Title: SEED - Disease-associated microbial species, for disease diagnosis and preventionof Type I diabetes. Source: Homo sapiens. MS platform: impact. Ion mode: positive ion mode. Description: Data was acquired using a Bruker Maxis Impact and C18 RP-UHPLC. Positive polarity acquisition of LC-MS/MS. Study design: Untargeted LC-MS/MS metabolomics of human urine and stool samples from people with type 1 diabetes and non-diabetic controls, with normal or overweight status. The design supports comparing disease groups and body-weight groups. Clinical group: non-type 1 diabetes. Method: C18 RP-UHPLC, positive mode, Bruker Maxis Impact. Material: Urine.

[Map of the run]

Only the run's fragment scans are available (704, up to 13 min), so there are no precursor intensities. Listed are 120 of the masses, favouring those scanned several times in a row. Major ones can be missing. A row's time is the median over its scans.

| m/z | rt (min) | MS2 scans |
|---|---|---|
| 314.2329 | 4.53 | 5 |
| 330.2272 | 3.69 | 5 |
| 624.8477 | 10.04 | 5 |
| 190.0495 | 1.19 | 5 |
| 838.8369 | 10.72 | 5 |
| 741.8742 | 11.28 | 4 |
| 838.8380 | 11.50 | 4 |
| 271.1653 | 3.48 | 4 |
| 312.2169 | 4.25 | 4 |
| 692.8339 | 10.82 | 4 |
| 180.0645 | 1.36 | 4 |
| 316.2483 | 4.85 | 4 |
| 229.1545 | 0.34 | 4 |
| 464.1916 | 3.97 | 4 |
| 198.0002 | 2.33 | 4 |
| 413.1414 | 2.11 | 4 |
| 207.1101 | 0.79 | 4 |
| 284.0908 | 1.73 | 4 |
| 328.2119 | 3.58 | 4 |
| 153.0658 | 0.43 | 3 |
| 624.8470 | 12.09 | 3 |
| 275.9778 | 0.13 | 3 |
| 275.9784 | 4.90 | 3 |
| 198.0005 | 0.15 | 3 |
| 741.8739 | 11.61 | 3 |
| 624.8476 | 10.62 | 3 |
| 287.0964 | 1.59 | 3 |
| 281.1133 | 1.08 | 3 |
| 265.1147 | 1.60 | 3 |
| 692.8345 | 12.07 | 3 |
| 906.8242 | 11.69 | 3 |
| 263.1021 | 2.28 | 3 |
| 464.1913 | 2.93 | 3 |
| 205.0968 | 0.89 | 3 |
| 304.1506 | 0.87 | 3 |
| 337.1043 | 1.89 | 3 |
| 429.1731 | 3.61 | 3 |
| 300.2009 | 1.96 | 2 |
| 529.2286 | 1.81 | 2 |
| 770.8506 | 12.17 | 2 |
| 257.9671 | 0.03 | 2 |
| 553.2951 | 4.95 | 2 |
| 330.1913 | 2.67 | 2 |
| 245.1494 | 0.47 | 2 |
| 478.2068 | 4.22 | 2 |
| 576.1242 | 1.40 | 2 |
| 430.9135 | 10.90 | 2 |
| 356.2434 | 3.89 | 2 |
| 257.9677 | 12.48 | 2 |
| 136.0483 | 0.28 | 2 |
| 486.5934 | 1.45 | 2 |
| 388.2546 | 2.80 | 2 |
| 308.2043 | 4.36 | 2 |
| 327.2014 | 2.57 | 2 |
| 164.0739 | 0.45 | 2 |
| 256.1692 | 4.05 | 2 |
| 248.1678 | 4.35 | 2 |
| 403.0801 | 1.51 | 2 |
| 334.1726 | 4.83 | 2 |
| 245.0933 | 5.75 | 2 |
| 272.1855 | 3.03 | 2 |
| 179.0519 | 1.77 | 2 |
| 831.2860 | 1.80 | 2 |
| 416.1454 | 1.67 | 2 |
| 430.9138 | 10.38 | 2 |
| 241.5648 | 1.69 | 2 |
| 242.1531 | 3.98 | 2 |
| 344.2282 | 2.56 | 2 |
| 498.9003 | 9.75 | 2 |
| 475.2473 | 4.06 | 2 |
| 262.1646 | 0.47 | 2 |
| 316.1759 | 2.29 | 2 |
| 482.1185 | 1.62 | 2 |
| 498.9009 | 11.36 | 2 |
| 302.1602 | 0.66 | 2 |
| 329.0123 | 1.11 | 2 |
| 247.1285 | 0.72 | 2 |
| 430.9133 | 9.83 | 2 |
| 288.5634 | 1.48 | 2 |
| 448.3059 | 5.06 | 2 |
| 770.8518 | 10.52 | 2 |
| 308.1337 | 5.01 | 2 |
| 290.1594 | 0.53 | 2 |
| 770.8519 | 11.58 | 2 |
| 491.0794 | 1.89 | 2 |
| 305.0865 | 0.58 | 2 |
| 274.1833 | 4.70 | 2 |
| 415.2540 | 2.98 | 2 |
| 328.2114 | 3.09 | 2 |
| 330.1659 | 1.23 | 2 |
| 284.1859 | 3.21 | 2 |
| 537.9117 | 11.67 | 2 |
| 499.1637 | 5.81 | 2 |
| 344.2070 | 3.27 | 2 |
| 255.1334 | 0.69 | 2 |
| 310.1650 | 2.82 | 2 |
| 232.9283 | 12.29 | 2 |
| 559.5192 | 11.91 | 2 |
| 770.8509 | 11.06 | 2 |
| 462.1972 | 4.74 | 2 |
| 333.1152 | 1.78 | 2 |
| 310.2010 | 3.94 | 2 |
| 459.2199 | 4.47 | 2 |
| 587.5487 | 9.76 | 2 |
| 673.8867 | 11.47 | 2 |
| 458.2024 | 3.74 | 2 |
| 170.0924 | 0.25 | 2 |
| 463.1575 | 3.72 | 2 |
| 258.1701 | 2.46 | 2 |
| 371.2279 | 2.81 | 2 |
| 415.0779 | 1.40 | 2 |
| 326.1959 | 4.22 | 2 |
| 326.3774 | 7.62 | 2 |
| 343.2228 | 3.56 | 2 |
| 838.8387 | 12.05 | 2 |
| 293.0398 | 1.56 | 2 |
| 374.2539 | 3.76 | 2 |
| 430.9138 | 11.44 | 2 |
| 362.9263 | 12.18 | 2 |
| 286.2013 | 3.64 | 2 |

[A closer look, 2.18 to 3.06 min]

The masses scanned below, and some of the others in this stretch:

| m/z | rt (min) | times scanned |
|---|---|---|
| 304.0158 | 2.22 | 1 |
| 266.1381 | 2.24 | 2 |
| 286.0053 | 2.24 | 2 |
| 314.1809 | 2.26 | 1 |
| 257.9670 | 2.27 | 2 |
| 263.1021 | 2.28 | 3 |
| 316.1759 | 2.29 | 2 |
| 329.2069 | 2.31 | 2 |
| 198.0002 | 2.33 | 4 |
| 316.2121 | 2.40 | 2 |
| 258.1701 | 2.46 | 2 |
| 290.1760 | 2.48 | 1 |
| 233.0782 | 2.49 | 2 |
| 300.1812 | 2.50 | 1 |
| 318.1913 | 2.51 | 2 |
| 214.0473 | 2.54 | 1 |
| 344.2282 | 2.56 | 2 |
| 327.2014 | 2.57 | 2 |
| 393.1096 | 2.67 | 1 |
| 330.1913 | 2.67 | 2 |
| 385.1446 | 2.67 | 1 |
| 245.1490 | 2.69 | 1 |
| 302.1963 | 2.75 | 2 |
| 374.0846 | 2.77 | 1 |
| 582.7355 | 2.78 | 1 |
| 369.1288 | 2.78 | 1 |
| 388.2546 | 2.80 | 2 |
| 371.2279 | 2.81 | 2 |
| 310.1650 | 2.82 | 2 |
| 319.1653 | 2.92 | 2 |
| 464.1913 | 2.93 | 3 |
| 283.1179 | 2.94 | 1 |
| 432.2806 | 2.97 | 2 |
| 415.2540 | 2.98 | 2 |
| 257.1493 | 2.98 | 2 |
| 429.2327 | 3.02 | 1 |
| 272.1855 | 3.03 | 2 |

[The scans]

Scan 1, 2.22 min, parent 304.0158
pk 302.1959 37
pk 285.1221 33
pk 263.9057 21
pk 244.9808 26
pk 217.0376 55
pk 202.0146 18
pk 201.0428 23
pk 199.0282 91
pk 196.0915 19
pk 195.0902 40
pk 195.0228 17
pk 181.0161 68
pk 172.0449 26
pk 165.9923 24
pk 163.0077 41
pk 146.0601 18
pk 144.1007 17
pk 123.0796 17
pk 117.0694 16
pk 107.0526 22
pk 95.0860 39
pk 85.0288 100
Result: Fragments with one fitting formula: 95.0860 C7H11+, 85.0288 C4H5O2+.

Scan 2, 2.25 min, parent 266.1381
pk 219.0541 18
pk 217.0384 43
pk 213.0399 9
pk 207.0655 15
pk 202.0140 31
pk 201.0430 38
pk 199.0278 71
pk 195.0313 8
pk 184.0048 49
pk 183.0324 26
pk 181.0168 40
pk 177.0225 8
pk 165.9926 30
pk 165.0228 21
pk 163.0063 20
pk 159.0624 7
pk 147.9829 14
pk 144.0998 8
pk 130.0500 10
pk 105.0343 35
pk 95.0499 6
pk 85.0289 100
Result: Tentative composition C14H20NO4+. Much of the strong signal is not assigned to this ion.

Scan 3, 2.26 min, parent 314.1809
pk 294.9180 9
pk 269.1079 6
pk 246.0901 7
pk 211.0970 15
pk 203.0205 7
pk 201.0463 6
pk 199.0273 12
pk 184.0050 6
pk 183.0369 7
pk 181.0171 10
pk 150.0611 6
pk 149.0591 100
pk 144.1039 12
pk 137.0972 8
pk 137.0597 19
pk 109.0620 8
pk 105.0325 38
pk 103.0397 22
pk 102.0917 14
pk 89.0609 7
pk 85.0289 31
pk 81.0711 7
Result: Tentative composition C12H28NO8+. This ion alone may not settle the call.
Peak assignments:
85.0289 C4H5O2+
103.0397 C4H7O3+
137.0597 C8H9O2+
137.0972 C9H13O+
149.0591 C9H9O2+
211.0970 C11H15O4+

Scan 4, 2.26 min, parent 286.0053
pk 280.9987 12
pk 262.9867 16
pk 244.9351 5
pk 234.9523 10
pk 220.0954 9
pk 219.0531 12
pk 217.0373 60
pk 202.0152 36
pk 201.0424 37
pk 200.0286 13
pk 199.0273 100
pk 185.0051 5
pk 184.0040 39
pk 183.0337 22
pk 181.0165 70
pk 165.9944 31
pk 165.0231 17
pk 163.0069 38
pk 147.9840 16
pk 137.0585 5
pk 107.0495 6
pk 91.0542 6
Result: Probably not a sample metabolite as such: calcium adduct ion, CaC9H12NO5S+.

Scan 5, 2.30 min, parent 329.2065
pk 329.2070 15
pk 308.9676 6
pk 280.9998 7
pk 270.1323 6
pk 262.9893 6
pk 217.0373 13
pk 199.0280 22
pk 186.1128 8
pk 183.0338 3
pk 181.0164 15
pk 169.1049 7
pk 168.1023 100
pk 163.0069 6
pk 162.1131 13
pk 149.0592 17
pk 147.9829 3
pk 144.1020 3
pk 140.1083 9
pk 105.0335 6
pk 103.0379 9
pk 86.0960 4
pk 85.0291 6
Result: C16H29N2O5+; most likely C16H28N2O5 as [M+H]+. No structure assigned.
Peak assignments:
85.0291 C4H5O2+
86.0960 C5H12N+
105.0335 C7H5O+
149.0592 C9H9O2+
162.1131 C7H16NO3+
168.1023 C9H14NO2+
186.1128 C9H16NO3+
329.2070 C16H29N2O5+ (precursor)
Structure candidates for C16H28N2O5 [M+H]+, most likely first:
0.17 C[N+](C)(C)CC(CC(=O)[O-])OC(=O)CCC(=O)N1CCCCC1 (in silico)
0.83 none of these

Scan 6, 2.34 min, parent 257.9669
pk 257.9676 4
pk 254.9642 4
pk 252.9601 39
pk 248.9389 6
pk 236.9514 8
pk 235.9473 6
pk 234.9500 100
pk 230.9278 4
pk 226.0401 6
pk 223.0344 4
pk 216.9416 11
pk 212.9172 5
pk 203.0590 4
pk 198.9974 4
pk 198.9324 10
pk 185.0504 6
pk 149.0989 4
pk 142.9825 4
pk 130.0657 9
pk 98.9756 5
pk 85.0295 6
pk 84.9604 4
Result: Likely inorganic or metal-containing ion.

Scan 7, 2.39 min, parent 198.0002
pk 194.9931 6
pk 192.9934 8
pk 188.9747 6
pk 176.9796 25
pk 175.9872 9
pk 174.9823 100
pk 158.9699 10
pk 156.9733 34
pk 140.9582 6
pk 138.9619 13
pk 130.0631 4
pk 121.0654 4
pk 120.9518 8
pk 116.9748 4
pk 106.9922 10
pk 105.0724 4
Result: Likely inorganic or metal-containing ion.

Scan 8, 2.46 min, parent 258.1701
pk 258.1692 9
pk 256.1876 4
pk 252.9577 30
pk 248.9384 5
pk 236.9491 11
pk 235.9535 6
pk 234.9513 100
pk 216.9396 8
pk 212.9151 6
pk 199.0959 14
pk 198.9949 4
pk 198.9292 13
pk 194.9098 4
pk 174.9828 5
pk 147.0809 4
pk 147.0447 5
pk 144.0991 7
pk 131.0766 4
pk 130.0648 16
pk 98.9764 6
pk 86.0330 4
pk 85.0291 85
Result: Composition C13H24NO4+; not identified further. Much of the strong signal is not assigned to this ion.

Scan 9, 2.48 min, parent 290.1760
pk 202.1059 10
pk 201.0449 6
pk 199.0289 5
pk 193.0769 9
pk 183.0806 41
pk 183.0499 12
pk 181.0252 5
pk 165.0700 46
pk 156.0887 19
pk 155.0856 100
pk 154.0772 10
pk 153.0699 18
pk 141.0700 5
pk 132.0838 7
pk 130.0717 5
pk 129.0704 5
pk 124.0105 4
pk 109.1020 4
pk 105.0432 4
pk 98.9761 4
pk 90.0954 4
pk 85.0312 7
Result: Tentative composition C17H24NO3+. This scan alone may not settle the call. Much of the strong signal is not assigned to this ion.

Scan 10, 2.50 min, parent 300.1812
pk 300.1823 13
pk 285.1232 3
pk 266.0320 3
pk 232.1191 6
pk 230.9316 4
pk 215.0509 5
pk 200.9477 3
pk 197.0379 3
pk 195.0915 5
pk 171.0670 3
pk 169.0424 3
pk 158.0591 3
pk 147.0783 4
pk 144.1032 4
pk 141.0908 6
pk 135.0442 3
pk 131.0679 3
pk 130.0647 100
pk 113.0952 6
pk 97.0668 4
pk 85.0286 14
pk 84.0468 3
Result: Tentative composition C15H26NO5+. This scan alone may not settle the call.
Peak assignments:
85.0286 C4H5O2+
130.0647 C9H8N+
141.0908 C8H13O2+
232.1191 C10H18NO5+
300.1823 C15H26NO5+ (precursor)

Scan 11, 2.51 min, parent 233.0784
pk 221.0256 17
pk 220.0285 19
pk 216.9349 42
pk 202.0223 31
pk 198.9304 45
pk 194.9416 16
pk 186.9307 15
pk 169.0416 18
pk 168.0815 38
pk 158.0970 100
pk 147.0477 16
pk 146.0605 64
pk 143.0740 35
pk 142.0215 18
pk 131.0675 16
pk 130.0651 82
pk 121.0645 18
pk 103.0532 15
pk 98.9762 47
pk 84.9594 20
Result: Likely inorganic or metal-containing ion. This scan alone may not settle the call.

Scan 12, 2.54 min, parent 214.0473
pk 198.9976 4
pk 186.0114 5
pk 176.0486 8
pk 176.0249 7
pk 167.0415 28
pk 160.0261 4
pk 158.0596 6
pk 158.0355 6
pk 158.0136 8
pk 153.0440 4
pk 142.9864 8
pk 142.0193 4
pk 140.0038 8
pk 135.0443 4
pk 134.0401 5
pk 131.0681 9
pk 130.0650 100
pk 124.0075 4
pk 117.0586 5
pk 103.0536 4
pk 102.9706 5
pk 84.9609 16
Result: Tentative composition C10H9NNaO3+.
Peak assignments:
103.0536 C8H7+
130.0650 C9H8N+
135.0443 C8H7O2+
Structure candidates for C10H9NO3 [M+Na]+, most likely first:
0.38 2-(1H-indol-3-yl)ethaneperoxoic acid, O=C(Cc1c[nH]c2ccccc12)OO
0.05 5-hydroxyindole-3-acetic acid, O=C(O)Cc1c[nH]c2ccc(O)cc12
0.57 none of these

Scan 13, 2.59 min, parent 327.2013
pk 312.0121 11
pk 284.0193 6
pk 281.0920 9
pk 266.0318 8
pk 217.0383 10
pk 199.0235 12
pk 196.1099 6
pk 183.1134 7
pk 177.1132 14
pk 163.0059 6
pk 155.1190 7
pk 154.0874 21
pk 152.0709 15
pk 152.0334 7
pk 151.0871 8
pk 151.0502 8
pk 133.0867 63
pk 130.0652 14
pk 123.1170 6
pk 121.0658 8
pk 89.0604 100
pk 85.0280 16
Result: C14H30O8, seen as [M+H]+; assigned to heptaethylene glycol, OCCOCCOCCOCCOCCOCCOCCO.
Peak assignments:
85.0280 C4H5O2+
89.0604 C4H9O2+
121.0658 C8H9O+
123.1170 C9H15+
133.0867 C6H13O3+
177.1132 C8H17O4+
Structure candidates for C14H30O8 [M+H]+, most likely first:
1.00 heptaethylene glycol, OCCOCCOCCOCCOCCOCCOCCO
0.00 none of these

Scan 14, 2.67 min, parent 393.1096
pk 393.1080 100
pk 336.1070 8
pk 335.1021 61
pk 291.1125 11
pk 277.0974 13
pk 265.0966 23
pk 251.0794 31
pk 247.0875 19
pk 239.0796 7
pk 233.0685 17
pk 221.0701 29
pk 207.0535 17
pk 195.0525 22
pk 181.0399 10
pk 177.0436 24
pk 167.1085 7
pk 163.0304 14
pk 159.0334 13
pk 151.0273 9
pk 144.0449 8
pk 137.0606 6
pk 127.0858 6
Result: Likely metal adduct ion.

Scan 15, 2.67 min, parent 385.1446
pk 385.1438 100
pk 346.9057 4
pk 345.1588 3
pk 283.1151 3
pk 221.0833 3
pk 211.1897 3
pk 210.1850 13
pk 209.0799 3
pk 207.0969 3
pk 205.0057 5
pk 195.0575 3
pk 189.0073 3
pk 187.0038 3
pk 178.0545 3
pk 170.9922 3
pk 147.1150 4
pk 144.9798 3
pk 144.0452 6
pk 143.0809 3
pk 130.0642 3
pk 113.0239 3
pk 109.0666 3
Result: Fragments with one fitting formula: 143.0809 C6H11N2O2+, 113.0239 C5H5O3+.

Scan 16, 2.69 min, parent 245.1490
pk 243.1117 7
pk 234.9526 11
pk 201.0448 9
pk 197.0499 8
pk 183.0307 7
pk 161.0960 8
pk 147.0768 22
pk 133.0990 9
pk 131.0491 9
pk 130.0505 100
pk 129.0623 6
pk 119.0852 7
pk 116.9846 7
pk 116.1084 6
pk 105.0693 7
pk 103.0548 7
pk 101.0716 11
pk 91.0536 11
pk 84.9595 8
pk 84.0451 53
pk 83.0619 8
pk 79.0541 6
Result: [M+H]+ of C11H20N2O4, probably hexanoylglutamine, CCCCCC(=O)NC(CCC(N)=O)C(=O)O.
Peak assignments:
79.0541 C6H7+
84.0451 C4H6NO+
91.0536 C7H7+
101.0716 C4H9N2O+
103.0548 C8H7+
105.0693 C8H9+
119.0852 C9H11+
130.0505 C5H8NO3+
131.0491 C9H7O+
147.0768 C5H11N2O3+
Structure candidates for C11H20N2O4 [M+H]+, most likely first:
0.74 hexanoylglutamine, CCCCCC(=O)NC(CCC(N)=O)C(=O)O
0.26 none of these

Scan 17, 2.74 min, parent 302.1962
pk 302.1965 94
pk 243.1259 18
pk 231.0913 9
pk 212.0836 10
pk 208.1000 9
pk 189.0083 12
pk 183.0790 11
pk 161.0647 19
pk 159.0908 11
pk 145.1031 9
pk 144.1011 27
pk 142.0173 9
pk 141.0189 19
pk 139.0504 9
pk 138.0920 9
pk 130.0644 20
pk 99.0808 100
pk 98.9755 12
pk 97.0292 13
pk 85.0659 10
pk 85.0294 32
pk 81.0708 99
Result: Tentative composition C15H28NO5+.
Peak assignments:
81.0708 C6H9+
85.0294 C4H5O2+
97.0292 C5H5O2+
99.0808 C6H11O+
130.0644 C9H8N+
138.0920 C8H12NO+
141.0189 C6H5O4+
144.1011 C7H14NO2+
302.1965 C15H28NO5+ (precursor)

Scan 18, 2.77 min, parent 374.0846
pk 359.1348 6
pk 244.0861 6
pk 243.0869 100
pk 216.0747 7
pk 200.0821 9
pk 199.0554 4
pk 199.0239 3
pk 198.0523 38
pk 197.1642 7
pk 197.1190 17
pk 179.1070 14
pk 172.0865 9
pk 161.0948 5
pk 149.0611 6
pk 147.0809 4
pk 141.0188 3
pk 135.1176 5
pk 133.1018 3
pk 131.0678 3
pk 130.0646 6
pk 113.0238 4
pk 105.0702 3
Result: C16H17NNaO8+; most likely C16H17NO8 as [M+Na]+. No structure assigned. This ion alone may not settle the call.
Peak assignments:
130.0646 C9H8N+
135.1176 C10H15+
147.0809 C10H11O+
179.1070 C11H15O2+
198.0523 C10H9NNaO2+
243.0869 C11H15O6+

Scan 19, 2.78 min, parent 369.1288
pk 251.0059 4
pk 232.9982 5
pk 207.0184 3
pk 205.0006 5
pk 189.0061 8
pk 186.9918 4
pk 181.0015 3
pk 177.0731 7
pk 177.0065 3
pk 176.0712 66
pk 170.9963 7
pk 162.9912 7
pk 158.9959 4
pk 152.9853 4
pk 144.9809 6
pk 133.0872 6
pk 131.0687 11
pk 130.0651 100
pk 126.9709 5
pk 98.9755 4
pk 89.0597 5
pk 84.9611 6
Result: Comes out with scan 18, and together they fit one molecule, C16H17NO8, as [M+Na]+ there and [M+NH4]+ here. The ion is then C16H21N2O8+.
Peak assignments:
89.0597 C4H9O2+
130.0651 C9H8N+
176.0712 C10H10NO2+
Structure candidates for C16H17NO8 [M+NH4]+, most likely first:
0.09 Indolylacetylglucuronide, O=C(Cc1c[nH]c2ccccc12)OC1OC(C(=O)O)C(O)C(O)C1O
0.03 O=C(O)Cc1cn(C2OC(C(=O)O)C(O)C(O)C2O)c2ccccc12 (in silico)
0.88 none of these

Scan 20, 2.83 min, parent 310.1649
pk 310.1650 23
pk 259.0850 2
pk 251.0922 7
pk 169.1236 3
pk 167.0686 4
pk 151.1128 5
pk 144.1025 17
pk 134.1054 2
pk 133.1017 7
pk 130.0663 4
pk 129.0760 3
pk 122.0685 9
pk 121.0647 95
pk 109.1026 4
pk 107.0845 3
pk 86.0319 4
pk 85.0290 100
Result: Composition C16H24NO5+; not identified further.
Peak assignments:
85.0290 C4H5O2+
121.0647 C8H9O+
133.1017 C10H13+
144.1025 C7H14NO2+
151.1128 C10H15O+
251.0922 C13H15O5+
310.1650 C16H24NO5+ (precursor)

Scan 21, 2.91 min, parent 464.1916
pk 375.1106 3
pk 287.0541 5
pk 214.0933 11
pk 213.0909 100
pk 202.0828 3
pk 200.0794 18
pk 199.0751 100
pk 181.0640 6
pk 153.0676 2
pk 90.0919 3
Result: Composition C23H30NO9+; not identified further. This scan alone may not settle the call.
Peak assignments:
181.0640 C13H9O+
199.0751 C13H11O2+
213.0909 C14H13O2+
287.0541 C15H11O6+

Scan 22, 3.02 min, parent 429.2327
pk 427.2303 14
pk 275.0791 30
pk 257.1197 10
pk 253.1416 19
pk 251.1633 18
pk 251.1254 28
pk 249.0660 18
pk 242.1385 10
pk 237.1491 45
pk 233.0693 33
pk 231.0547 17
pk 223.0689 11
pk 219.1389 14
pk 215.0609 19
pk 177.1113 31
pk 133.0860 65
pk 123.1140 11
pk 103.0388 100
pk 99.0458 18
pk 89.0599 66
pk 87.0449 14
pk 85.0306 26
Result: Tentative composition C18H37O11+.

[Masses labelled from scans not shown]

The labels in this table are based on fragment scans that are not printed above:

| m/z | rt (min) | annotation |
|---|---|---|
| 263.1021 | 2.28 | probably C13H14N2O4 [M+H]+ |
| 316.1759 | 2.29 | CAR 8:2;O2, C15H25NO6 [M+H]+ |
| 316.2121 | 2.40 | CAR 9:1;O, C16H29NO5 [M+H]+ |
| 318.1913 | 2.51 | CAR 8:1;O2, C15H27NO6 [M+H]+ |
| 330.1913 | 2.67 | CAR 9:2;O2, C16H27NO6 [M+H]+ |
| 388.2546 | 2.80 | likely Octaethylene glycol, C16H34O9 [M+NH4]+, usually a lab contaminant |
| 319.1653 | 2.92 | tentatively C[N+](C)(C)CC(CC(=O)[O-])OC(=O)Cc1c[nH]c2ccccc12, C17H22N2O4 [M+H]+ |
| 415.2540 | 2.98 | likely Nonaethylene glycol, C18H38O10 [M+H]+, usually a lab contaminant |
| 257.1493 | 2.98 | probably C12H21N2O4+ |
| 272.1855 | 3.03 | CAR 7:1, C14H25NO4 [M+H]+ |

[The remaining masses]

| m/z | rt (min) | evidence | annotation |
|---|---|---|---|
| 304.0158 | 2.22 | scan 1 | unknown |
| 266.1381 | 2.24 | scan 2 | tentatively C14H20NO4+ (the spectrum may be mixed) |
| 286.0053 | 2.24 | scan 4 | probably a calcium adduct ion |
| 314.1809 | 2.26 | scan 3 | tentatively C12H28NO8+ |
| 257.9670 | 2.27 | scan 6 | probably an inorganic or metal-containing ion |
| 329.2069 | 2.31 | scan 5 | probably C16H28N2O5 [M+H]+ |
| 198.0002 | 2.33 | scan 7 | probably an inorganic or metal-containing ion |
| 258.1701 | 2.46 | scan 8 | probably C13H24NO4+ (the spectrum may be mixed) |
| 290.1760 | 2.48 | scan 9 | tentatively C17H24NO3+ (the spectrum may be mixed) |
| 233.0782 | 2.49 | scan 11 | probably an inorganic or metal-containing ion |
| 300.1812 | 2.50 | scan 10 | tentatively C15H26NO5+ |
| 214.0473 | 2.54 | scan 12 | tentatively C10H9NNaO3+ |
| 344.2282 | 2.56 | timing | probably [M+NH4]+ of the molecule that gives 327.2014 (heptaethylene glycol), usually a lab contaminant |
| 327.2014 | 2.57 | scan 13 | heptaethylene glycol, C14H30O8 [M+H]+, usually a lab contaminant |
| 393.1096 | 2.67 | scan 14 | probably a metal adduct ion |
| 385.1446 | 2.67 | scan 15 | unknown |
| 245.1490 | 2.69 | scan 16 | likely hexanoylglutamine, C11H20N2O4 [M+H]+ |
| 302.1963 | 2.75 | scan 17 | tentatively C15H28NO5+ |
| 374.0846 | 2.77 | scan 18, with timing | probably [M+Na]+ of the molecule that gives 369.1288 (C16H17NO8) |
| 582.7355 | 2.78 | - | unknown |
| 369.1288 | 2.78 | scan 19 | probably C16H17NO8 [M+NH4]+ |
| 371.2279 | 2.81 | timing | probably [M+H]+ of the molecule that gives 388.2546 (likely Octaethylene glycol), usually a lab contaminant |
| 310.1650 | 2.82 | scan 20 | C16H24NO5+ |
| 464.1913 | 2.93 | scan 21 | probably C23H30NO9+ |
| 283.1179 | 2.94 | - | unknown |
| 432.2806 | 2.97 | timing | probably [M+NH4]+ of the molecule that gives 415.2540 (likely Nonaethylene glycol), usually a lab contaminant |
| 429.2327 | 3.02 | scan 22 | tentatively C18H37O11+ |

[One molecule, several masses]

- At 2.57 min, 2 masses probably come from one molecule, heptaethylene glycol (C14H30O8), usually a lab contaminant: 327.2014 [M+H]+ and 344.2282 [M+NH4]+.
- At 2.78 min, 2 masses probably come from one molecule, C16H17NO8: 369.1288 [M+NH4]+ and 374.0846 [M+Na]+.
- At 2.80 min, 2 masses probably come from one molecule, likely Octaethylene glycol (C16H34O9), usually a lab contaminant: 388.2546 [M+NH4]+ and 371.2279 [M+H]+.
- At 2.98 min, 2 masses probably come from one molecule, likely Nonaethylene glycol (C18H38O10), usually a lab contaminant: 415.2540 [M+H]+ and 432.2806 [M+NH4]+.